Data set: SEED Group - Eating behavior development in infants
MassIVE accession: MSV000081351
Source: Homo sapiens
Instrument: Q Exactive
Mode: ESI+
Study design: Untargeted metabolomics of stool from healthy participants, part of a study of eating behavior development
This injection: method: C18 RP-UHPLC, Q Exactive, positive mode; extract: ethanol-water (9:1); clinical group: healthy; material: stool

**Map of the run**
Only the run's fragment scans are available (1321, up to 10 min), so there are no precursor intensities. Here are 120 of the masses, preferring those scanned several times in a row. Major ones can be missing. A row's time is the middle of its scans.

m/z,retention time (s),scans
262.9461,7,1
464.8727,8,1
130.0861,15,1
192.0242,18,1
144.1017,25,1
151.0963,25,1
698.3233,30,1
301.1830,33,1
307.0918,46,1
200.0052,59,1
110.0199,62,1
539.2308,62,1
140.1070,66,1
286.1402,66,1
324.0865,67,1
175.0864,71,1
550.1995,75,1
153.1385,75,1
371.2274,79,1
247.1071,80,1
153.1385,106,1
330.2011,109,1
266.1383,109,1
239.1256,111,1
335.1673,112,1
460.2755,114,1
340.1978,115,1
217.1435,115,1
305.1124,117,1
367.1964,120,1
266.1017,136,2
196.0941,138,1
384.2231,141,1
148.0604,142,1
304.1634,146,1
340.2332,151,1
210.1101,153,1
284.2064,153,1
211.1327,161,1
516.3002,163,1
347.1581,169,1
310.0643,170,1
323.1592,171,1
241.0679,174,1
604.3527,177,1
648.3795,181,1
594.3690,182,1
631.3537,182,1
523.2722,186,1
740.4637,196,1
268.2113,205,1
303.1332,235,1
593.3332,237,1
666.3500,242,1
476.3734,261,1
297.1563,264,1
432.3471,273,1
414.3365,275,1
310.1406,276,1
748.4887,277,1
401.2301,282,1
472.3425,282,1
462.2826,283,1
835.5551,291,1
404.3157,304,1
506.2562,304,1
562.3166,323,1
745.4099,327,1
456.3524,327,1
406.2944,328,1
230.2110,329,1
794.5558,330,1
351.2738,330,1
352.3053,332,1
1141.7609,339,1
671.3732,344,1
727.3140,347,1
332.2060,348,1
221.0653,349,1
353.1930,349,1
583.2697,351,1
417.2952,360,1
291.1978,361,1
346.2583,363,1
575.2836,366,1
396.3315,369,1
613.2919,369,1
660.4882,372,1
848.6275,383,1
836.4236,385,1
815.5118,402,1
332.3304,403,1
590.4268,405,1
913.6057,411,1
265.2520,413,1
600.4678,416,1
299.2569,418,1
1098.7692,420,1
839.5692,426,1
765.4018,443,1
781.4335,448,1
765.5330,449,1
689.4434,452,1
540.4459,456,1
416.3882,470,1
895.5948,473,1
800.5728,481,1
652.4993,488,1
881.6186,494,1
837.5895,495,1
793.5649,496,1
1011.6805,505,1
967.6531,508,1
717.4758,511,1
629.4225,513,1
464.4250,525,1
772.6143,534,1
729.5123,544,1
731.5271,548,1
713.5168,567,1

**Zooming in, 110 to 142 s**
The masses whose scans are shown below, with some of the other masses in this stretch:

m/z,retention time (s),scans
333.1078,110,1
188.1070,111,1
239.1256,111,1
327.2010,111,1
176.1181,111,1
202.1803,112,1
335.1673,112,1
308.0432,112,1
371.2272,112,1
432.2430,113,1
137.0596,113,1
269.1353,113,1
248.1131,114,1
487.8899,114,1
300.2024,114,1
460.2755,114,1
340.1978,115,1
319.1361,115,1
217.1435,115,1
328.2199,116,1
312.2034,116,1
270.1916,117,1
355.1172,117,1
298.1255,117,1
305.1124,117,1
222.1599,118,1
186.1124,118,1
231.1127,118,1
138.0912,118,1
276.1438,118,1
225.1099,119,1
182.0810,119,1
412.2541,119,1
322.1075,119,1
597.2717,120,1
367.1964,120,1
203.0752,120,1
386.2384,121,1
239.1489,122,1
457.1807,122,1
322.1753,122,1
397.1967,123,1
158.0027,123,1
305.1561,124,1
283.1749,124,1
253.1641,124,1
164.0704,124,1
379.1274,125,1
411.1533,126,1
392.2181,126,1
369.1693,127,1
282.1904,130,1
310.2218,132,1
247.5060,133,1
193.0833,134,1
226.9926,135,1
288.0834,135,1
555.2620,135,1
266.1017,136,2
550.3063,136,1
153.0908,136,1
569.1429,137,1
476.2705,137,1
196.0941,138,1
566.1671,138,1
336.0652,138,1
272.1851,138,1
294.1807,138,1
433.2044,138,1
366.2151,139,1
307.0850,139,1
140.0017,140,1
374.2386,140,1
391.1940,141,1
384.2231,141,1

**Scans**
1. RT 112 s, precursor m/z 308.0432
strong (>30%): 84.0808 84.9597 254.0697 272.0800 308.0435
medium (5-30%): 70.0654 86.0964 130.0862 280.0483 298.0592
Precursor loses CO to 280.0483. By mass alone: 130.0862 C6H12NO2+, 86.0964 C5H12N+, 84.0808 C5H10N+, 70.0654 C4H8N+. Possible markers: 84.0808 (lysine or pipecolate immonium), 70.0654 (proline immonium). No confident formula. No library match.

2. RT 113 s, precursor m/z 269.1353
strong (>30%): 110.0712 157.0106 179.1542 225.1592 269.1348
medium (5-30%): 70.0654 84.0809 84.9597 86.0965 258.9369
By mass alone: 70.0654 C4H8N+. Possible markers: 70.0654 (proline immonium). No confident formula. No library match.

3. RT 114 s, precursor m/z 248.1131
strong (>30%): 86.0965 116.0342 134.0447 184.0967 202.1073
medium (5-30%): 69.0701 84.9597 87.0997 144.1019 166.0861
Composition C10H18NO6+; not identified further. (p = 0.99).
Peaks: m/z 202.1073 C9H16NO4+ (loss of CH2O2) | m/z 184.0967 C9H14NO3+ (loss of CH2O2 + H2O) | m/z 166.0861 C9H12NO2+ | m/z 144.1019 C7H14NO2+ (loss of C3H4O4) | m/z 134.0447 C4H8NO4+ (loss of C6H10O2) | m/z 116.0342 C4H6NO3+ (loss of C6H12O3) | m/z 86.0965 C5H12N+ (loss of C5H6O6) | m/z 69.0701 C5H9+ (loss of C5H9NO6)

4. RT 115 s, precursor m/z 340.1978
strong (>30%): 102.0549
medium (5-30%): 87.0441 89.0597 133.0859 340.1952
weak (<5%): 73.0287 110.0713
Ion C14H30NO8+, likely [M+H]+ of C14H29NO8; structure open. (p = 0.98).
Peaks: m/z 340.1952 C14H30NO8+ precursor | m/z 102.0549 C4H8NO2+ | m/z 89.0597 C4H9O2+ | m/z 87.0441 C4H7O2+ | m/z 73.0287 C3H5O2+

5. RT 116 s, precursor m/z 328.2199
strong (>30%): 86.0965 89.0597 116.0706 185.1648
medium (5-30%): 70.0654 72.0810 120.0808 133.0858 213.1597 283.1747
By mass alone: 120.0808 C8H10N+, 116.0706 C5H10NO2+, 89.0597 C4H9O2+, 86.0965 C5H12N+, 72.0810 C4H10N+, 70.0654 C4H8N+. Possible markers: 89.0597 (polyethylene glycol unit), 86.0965 (leucine or isoleucine immonium), 70.0654 (proline immonium). No confident formula. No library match.

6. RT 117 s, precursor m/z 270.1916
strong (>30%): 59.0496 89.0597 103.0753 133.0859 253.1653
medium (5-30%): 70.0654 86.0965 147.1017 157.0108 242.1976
Composition C11H28NO6+; not identified further. (p = 1.00). Class: Organooxygen compounds.
Peaks: m/z 253.1653 C11H25O6+ (loss of NH3) | m/z 147.1017 C7H15O3+ | m/z 103.0753 C5H11O2+ | m/z 89.0597 C4H9O2+ | m/z 59.0496 C3H7O+

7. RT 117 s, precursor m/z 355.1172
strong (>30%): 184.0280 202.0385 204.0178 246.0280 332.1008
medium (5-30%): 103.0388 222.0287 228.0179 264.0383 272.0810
By mass alone: 103.0388 C4H7O3+. No confident formula. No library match.

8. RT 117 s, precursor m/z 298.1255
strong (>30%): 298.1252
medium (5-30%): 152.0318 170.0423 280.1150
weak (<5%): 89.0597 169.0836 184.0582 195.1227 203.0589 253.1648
Best ion formula, uncertain: C12H21NNaO6+. (p = 0.80).
Peaks: m/z 298.1252 C12H21NNaO6+ precursor | m/z 280.1150 C12H19NNaO5+ (loss of H2O) | m/z 195.1227 C8H19O5+ (loss of C4H2NNaO) | m/z 184.0582 C6H11NNaO4+ (loss of C6H10O2) | m/z 170.0423 C5H9NNaO4+ (loss of C7H12O2) | m/z 169.0836 C7H14NaO3+ (loss of C5H7NO3) | m/z 152.0318 C5H7NNaO3+ (loss of C7H14O3) | m/z 89.0597 C4H9O2+

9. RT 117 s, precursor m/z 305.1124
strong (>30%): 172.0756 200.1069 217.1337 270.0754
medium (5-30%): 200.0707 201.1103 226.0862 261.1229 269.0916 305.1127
Composition C15H17N2O5+; not identified further. (p = 0.93).
Peaks: m/z 305.1127 C15H17N2O5+ precursor | m/z 270.0754 C15H12NO4+ (loss of H2O + NH3) | m/z 269.0916 C15H13N2O3+ (loss of 2 H2O) | m/z 261.1229 C14H17N2O3+ (loss of CO2) | m/z 226.0862 C14H12NO2+ (loss of CH5NO3) | m/z 217.1337 C13H17N2O+ (loss of C2O4) | m/z 200.1069 C13H14NO+ (loss of C2H3NO4) | m/z 200.0707 C12H10NO2+ (loss of C3H7NO3) | m/z 172.0756 C11H10NO+ (loss of C4H7NO4)

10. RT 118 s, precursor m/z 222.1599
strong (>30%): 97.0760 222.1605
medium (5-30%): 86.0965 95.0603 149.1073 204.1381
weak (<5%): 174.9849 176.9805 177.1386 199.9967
Ion C12H20N3O+, likely [M+H]+ of C12H19N3O; structure open. (p = 0.79).
Peaks: m/z 222.1605 C12H20N3O+ precursor | m/z 177.1386 C11H17N2+ (loss of CH3NO) | m/z 149.1073 C9H13N2+ (loss of C3H7NO) | m/z 97.0760 C5H9N2+ (loss of C7H11NO) | m/z 95.0603 C5H7N2+ (loss of C7H13NO) | m/z 86.0965 C5H12N+ (loss of C7H8N2O)

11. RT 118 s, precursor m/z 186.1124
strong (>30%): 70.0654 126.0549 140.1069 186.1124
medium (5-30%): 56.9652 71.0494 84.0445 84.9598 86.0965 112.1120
Composition C9H16NO3+; not identified further. (p = 1.00).
Peaks: m/z 186.1124 C9H16NO3+ precursor | m/z 140.1069 C8H14NO+ (loss of CH2O2) | m/z 126.0549 C6H8NO2+ (loss of C3H8O) | m/z 112.1120 C7H14N+ (loss of C2H2O3) | m/z 86.0965 C5H12N+ (loss of C4H4O3) | m/z 84.0445 C4H6NO+ (loss of C5H10O2) | m/z 71.0494 C4H7O+ (loss of C5H9NO2) | m/z 70.0654 C4H8N+ (loss of C5H8O3)

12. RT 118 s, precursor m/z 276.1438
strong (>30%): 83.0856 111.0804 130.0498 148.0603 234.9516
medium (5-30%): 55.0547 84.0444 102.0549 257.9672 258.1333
Ion C12H22NO6+, likely [M+H]+ of C12H21NO6; structure open. (p = 0.95).
Ranked candidates for C12H21NO6 [M+H]+: 2-(3-hydroxyheptanoylamino)pentanedioic acid, CCCCC(O)CC(=O)NC(CCC(=O)O)C(=O)O (in silico): 0.10 | CCCC(O)CCC(=O)NC(CCC(=O)O)C(=O)O (in silico): 0.08 | other: 0.82
Peaks: m/z 258.1333 C12H20NO5+ (loss of H2O) | m/z 148.0603 C5H10NO4+ (loss of C7H12O2) | m/z 130.0498 C5H8NO3+ (loss of C7H14O3) | m/z 111.0804 C7H11O+ (loss of C5H11NO5) | m/z 102.0549 C4H8NO2+ (loss of C8H14O4) | m/z 84.0444 C4H6NO+ (loss of C8H16O5) | m/z 83.0856 C6H11+ (loss of C6H11NO6) | m/z 55.0547 C4H7+

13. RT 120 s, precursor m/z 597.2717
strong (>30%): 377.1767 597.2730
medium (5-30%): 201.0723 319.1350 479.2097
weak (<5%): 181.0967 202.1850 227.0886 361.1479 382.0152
Ranked ion formulas (unconfirmed): C32H42N2O7P+ 0.12. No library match.

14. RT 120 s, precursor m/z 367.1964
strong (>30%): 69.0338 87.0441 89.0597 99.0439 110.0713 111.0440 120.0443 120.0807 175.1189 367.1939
By mass alone: 120.0807 C8H10N+, 89.0597 C4H9O2+, 87.0441 C4H7O2+, 69.0338 C4H5O+. Possible markers: 120.0807 (phenylalanine immonium), 89.0597 (polyethylene glycol unit). Ranked ion formulas (unconfirmed): C17H27N4O5+ 0.22. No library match.

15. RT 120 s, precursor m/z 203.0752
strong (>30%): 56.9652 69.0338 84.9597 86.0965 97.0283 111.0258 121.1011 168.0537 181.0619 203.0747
By mass alone: 121.1011 C9H13+, 69.0338 C4H5O+. No confident formula. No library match.

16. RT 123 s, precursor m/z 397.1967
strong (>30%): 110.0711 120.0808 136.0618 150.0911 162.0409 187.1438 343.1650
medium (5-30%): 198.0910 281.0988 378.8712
Ion C19H29N2O7+, likely [M+H]+ of C19H28N2O7; structure open. This scan alone may not settle the call. (p = 0.85).
Peaks: m/z 343.1650 C19H23N2O4+ (loss of 3 H2O) | m/z 198.0910 C13H12NO+ | m/z 187.1438 C9H19N2O2+ | m/z 150.0911 C9H12NO+ | m/z 120.0808 C8H10N+

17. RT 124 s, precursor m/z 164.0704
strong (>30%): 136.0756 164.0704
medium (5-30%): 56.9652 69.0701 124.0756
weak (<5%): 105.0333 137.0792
Composition C9H10NO2+; not identified further. (p = 0.99).
Peaks: m/z 164.0704 C9H10NO2+ precursor | m/z 136.0756 C8H10NO+ (loss of CO) | m/z 105.0333 C7H5O+ (loss of C2H5NO)

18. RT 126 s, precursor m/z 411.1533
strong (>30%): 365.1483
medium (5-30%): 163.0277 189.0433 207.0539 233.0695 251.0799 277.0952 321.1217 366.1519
Precursor loses CH2O2 to 365.1483. Ranked ion formulas (unconfirmed): C14H27N4O8S+ 0.25. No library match.

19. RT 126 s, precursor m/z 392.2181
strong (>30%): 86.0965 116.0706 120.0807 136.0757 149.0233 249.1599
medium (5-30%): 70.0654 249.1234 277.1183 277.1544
[M+H]+ of C20H29N3O5; a weak lead is Leu-Tyr-Pro, CC(C)CC(N)C(=O)NC(Cc1ccc(O)cc1)C(=O)N1CCCC1C(=O)O or something close to it. (p = 0.52).
Peaks: m/z 277.1544 C15H21N2O3+ (loss of C5H9NO2) | m/z 277.1183 C14H17N2O4+ (loss of C6H13NO) | m/z 249.1599 C14H21N2O2+ (loss of C6H9NO3) | m/z 249.1234 C13H17N2O3+ (loss of C7H13NO2) | m/z 149.0233 C8H5O3+ | m/z 136.0757 C8H10NO+ | m/z 120.0807 C8H10N+ | m/z 116.0706 C5H10NO2+ | m/z 86.0965 C5H12N+ | m/z 70.0654 C4H8N+

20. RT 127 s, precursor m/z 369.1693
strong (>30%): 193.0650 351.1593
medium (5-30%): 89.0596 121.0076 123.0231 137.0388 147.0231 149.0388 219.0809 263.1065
Precursor loses H2O to 351.1593. By mass alone: 89.0596 C4H9O2+. No confident formula. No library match.

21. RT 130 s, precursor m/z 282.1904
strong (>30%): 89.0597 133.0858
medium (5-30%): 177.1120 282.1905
[M+NH4]+ of C12H24O6, probably 18-Crown-6, C1COCCOCCOCCOCCOCCO1. (p = 0.79). Class: Organooxygen compounds.
Ranked candidates for C12H24O6 [M+NH4]+: 18-Crown-6, C1COCCOCCOCCOCCOCCO1: 0.79 | other: 0.21
Peaks: m/z 282.1905 C12H28NO6+ precursor | m/z 177.1120 C8H17O4+ (loss of C4H11NO2) | m/z 89.0597 C4H9O2+ (loss of C8H19NO4)

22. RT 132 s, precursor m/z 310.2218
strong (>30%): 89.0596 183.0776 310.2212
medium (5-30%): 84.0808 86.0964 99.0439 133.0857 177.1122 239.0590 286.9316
Best ion formula, uncertain: C14H32NO6+. This scan alone may not settle the call. (p = 0.76).
Peaks: m/z 310.2212 C14H32NO6+ precursor | m/z 177.1122 C8H17O4+ (loss of C6H15NO2) | m/z 99.0439 C5H7O2+ | m/z 89.0596 C4H9O2+ | m/z 86.0964 C5H12N+ | m/z 84.0808 C5H10N+

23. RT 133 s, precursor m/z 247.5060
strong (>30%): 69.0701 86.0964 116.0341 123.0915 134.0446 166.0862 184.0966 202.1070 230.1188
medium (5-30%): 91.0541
No confident formula. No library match.

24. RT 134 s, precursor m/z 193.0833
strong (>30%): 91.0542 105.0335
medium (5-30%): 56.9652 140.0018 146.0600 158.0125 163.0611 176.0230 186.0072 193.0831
Ion C9H14NaO3+, likely [M+Na]+ of C9H14O3; structure open. This ion alone may not settle the call. (p = 0.73).
Peaks: m/z 193.0831 C9H14NaO3+ precursor | m/z 105.0335 C7H5O+ | m/z 91.0542 C7H7+

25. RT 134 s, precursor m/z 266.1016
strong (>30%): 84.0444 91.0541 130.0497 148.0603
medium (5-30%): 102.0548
[M+H]+ of N-Phenylacetylglutamic acid (C13H15NO5); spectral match. O=C(O)CCC(NC(=O)Cc1ccccc1)C(=O)O Stereochemistry is not determined.
Peaks: m/z 148.0603 C5H10NO4+ (piece *NC(CCC(=O)O)C(=O)O) | m/z 130.0497 C5H8NO3+ (loss of C8H8O2) | m/z 102.0548 C4H8NO2+ (loss of C9H8O3) | m/z 91.0541 C7H7+ benzyl/tropylium | m/z 84.0444 C4H6NO+ (loss of C9H10O4)

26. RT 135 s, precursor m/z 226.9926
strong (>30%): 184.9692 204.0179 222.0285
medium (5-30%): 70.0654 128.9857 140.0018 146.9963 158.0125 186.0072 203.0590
No confident formula. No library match.

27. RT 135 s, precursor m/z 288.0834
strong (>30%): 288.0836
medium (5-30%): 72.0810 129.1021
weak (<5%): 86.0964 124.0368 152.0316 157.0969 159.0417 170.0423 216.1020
Elutes with scan 25, and the two masses fit one molecule, C13H15NO5, as [M+H]+ there and [M+Na]+ here. That would make the ion C13H15NNaO5+.
Peaks: m/z 288.0836 C13H15NNaO5+ precursor | m/z 170.0423 C5H9NNaO4+ (loss of C8H6O) | m/z 159.0417 C8H8NaO2+ (loss of C5H7NO3) | m/z 152.0316 C5H7NNaO3+ (loss of C8H8O2) | m/z 124.0368 C4H7NNaO2+ (loss of C9H8O3) | m/z 86.0964 C5H12N+ | m/z 72.0810 C4H10N+

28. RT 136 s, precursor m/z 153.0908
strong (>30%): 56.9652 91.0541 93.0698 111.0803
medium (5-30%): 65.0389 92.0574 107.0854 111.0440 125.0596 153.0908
Ion C9H13O2+, likely [M+H]+ of C9H12O2; structure open. (p = 0.84).
Peaks: m/z 153.0908 C9H13O2+ precursor | m/z 125.0596 C7H9O2+ (loss of C2H4) | m/z 111.0803 C7H11O+ (loss of C2H2O) | m/z 111.0440 C6H7O2+ (loss of C3H6) | m/z 107.0854 C8H11+ (loss of CH2O2) | m/z 93.0698 C7H9+ (loss of C2H4O2) | m/z 91.0541 C7H7+ (loss of C2H6O2) | m/z 65.0389 C5H5+ (loss of C4H8O2)

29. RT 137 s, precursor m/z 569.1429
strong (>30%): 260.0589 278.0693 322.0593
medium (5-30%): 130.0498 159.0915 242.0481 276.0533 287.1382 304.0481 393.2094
By mass alone: 159.0915 C10H11N2+, 130.0498 C5H8NO3+. No confident formula. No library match.

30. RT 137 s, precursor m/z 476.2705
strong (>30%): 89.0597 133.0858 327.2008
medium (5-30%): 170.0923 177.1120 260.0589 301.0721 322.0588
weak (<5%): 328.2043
Ion C19H42NO12+, likely [M+NH4]+ of C19H38O12; structure open. (p = 0.77).
Ranked candidates for C19H38O12 [M+NH4]+: OCCOCCOCCOCCOCCOCCOCCOC1OCC(O)C(O)C1O (in silico): 0.14 | OCCOCCOCCOCCOCCOCCOCCOC1OC(CO)C(O)C1O (in silico): 0.03 | other: 0.83
Peaks: m/z 327.2008 C14H31O8+ (loss of C5H11NO4) | m/z 177.1120 C8H17O4+ | m/z 89.0597 C4H9O2+

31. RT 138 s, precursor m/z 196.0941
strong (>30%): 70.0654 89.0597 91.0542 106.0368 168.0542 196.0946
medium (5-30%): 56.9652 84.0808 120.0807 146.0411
Ion C8H15NNaO3+, likely [M+Na]+ of C8H15NO3; structure open. This ion alone may not settle the call. (p = 0.91).
Peaks: m/z 196.0946 C8H15NNaO3+ precursor | m/z 120.0807 C8H10N+ | m/z 91.0542 C7H7+ | m/z 89.0597 C4H9O2+ (loss of C4H6NNaO) | m/z 84.0808 C5H10N+ (loss of C3H5NaO3) | m/z 70.0654 C4H8N+ (loss of C4H7NaO3)

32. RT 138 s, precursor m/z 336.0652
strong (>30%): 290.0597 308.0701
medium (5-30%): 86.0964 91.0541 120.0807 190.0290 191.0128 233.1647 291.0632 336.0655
Precursor loses CO to 308.0701, CH2O2 to 290.0597. Ranked ion formulas (unconfirmed): C14H14N3O5S+ 0.70. Top candidate: [M+H]+ of C14H13N3O5S. Under C14H14N3O5S+: assigned product ions: 308.0701 C13H14N3O4S+, 290.0597 C13H12N3O3S+, 120.0807 C8H10N+, 91.0541 C7H7+. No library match.

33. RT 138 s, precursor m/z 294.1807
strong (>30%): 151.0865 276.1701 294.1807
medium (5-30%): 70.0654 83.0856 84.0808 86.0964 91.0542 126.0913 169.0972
Ion C15H24N3O3+, likely [M+H]+ of C15H23N3O3; structure open. This scan alone may not settle the call. (p = 0.71).
Peaks: m/z 294.1807 C15H24N3O3+ precursor | m/z 276.1701 C15H22N3O2+ (loss of H2O) | m/z 169.0972 C8H13N2O2+ (loss of C7H11NO) | m/z 151.0865 C8H11N2O+ (loss of C7H13NO2) | m/z 126.0913 C7H12NO+ (loss of C8H12N2O2) | m/z 91.0542 C7H7+ | m/z 86.0964 C5H12N+ | m/z 84.0808 C5H10N+ | m/z 83.0856 C6H11+ | m/z 70.0654 C4H8N+

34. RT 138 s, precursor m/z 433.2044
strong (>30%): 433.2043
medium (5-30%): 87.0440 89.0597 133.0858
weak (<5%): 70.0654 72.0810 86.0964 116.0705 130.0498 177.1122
By mass alone: 130.0498 C5H8NO3+, 116.0705 C5H10NO2+, 89.0597 C4H9O2+, 87.0440 C4H7O2+, 86.0964 C5H12N+, 72.0810 C4H10N+, 70.0654 C4H8N+. Possible markers: 89.0597 (polyethylene glycol unit), 86.0964 (leucine or isoleucine immonium). No confident formula. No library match.

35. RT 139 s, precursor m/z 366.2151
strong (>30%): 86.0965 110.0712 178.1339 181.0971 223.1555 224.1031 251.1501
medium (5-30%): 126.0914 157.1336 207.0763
Ion C17H28N5O4+, likely [M+H]+ of C17H27N5O4; structure open. This scan alone may not settle the call. (p = 0.90).
Ranked candidates for C17H27N5O4 [M+H]+: CCC(C)C(NC(=O)C(N)Cc1cnc[nH]1)C(=O)N1CCCC1C(=O)O: 0.14 | CC(C)CC(NC(=O)C(N)Cc1cnc[nH]1)C(=O)N1CCCC1C(=O)O: 0.13 | other: 0.73
Peaks: m/z 251.1501 C12H19N4O2+ (loss of C5H9NO2) | m/z 224.1031 C10H14N3O3+ (loss of C7H14N2O) | m/z 223.1555 C11H19N4O+ (loss of C6H9NO3) | m/z 207.0763 C10H11N2O3+ (loss of C7H17N3O) | m/z 181.0971 C9H13N2O2+ (loss of C8H15N3O2) | m/z 178.1339 C10H16N3+ (loss of C7H12N2O4) | m/z 157.1336 C8H17N2O+ | m/z 126.0914 C7H12NO+ | m/z 110.0712 C5H8N3+ | m/z 86.0965 C5H12N+

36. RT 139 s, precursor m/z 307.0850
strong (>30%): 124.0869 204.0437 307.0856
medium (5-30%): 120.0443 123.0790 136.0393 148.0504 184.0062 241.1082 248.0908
Tentatively Cc1cc(C)nc(NS(=O)(=O)c2ccc(NC=O)cc2)n1 (C13H14N4O3S, [M+H]+). (p = 0.70).
Ranked candidates for C13H14N4O3S [M+H]+: Cc1cc(C)nc(NS(=O)(=O)c2ccc(NC=O)cc2)n1: 0.70 | other: 0.30
Peaks: m/z 307.0856 C13H15N4O3S+ precursor | m/z 248.0908 C11H12N4O3+• | m/z 241.1082 C13H13N4O+ (loss of H2O2S) | m/z 204.0437 C6H10N3O3S+ (loss of C7H5N) | m/z 184.0062 C7H6NO3S+ (loss of C6H9N3) | m/z 148.0504 C7H6N3O+ (loss of C6H9NO2S) | m/z 136.0393 C7H6NO2+ (loss of C6H9N3OS) | m/z 124.0869 C6H10N3+ (loss of C7H5NO3S) | m/z 123.0790 C6H9N3+• | m/z 120.0443 C7H6NO+ (loss of C6H9N3O2S)

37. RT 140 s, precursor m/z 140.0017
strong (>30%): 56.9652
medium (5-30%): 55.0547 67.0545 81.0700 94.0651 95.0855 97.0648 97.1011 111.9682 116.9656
Best ion formula, uncertain: C2H6NO4S+. The call may need more than this one scan. Much of the strong signal is not assigned to this ion.

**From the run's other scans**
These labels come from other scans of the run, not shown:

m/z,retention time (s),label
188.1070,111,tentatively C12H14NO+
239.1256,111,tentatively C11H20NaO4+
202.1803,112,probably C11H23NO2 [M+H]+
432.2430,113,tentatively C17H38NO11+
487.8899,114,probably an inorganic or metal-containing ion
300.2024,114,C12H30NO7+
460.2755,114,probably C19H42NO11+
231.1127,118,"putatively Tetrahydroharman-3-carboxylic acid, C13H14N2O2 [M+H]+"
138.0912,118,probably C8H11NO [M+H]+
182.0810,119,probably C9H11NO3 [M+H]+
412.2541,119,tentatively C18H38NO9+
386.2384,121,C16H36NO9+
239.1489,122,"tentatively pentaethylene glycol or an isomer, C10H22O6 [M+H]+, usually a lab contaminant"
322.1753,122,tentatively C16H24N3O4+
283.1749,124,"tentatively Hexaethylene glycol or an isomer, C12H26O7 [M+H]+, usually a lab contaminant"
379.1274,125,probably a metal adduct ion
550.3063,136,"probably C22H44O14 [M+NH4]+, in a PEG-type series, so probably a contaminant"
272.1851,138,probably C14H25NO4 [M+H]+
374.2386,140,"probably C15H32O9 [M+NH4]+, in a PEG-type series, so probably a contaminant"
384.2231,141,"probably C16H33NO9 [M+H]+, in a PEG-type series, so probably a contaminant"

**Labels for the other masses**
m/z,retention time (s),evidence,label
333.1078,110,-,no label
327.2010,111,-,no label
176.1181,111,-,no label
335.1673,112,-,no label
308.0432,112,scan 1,no label
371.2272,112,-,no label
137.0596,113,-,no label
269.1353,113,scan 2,no label
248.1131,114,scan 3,C10H18NO6+
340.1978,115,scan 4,probably C14H29NO8 [M+H]+
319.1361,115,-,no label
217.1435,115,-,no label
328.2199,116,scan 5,no label
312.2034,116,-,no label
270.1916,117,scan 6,C11H28NO6+
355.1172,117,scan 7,no label
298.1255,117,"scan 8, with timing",probably [M+Na]+ of the molecule that gives 276.1438 (C12H21NO6)
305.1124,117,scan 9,C15H17N2O5+
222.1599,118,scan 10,probably C12H19N3O [M+H]+
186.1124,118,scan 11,C9H16NO3+
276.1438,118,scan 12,probably C12H21NO6 [M+H]+
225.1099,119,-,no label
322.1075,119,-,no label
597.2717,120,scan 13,no label
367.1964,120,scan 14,no label
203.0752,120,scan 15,no label
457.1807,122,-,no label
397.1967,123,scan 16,probably C19H28N2O7 [M+H]+
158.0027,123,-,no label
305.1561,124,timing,"probably [M+Na]+ of the molecule that gives 283.1749 (tentatively Hexaethylene glycol or an isomer), usually a lab contaminant"
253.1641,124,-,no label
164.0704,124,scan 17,C9H10NO2+
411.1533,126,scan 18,no label
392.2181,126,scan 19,"tentatively Leu-Tyr-Pro or an isomer, C20H29N3O5 [M+H]+"
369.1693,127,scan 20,no label
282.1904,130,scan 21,"likely 18-Crown-6, C12H24O6 [M+NH4]+, usually a lab contaminant"
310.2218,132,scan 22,tentatively C14H32NO6+
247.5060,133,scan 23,no label
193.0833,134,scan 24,probably C9H14O3 [M+Na]+
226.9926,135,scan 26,no label
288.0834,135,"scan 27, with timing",probably [M+Na]+ of the molecule that gives 266.1017 (putatively N-Phenylacetylglutamic acid)
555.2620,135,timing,"probably [M+Na]+ of the molecule that gives 550.3063 (C22H44O14), in a PEG-type series, so probably a contaminant"
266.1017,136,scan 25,"putatively N-Phenylacetylglutamic acid, C13H15NO5 [M+H]+"
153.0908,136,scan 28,probably C9H12O2 [M+H]+
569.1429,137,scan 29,no label
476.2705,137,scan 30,probably C19H38O12 [M+NH4]+
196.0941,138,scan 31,probably C8H15NO3 [M+Na]+
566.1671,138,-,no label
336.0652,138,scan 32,no label
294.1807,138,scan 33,probably C15H23N3O3 [M+H]+
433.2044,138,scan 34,no label
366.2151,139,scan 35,probably C17H27N5O4 [M+H]+
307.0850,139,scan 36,"tentatively Cc1cc(C)nc(NS(=O)(=O)c2ccc(NC=O)cc2)n1, C13H14N4O3S [M+H]+"
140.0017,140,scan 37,tentatively C2H6NO4S+ (the spectrum may be mixed)
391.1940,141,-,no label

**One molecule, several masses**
- At 118 s, 2 masses probably come from one molecule, C12H21NO6: 276.1438 [M+H]+ and 298.1255 [M+Na]+.
- At 124 s, 2 masses probably come from one molecule, tentatively Hexaethylene glycol or an isomer (C12H26O7), usually a lab contaminant: 283.1749 [M+H]+ and 305.1561 [M+Na]+.
- At 136 s, 2 masses probably come from one molecule, putatively N-Phenylacetylglutamic acid (C13H15NO5): 266.1017 [M+H]+ and 288.0834 [M+Na]+.
- At 136 s, 2 masses probably come from one molecule, C22H44O14, in a PEG-type series, so probably a contaminant: 550.3063 [M+NH4]+ and 555.2620 [M+Na]+.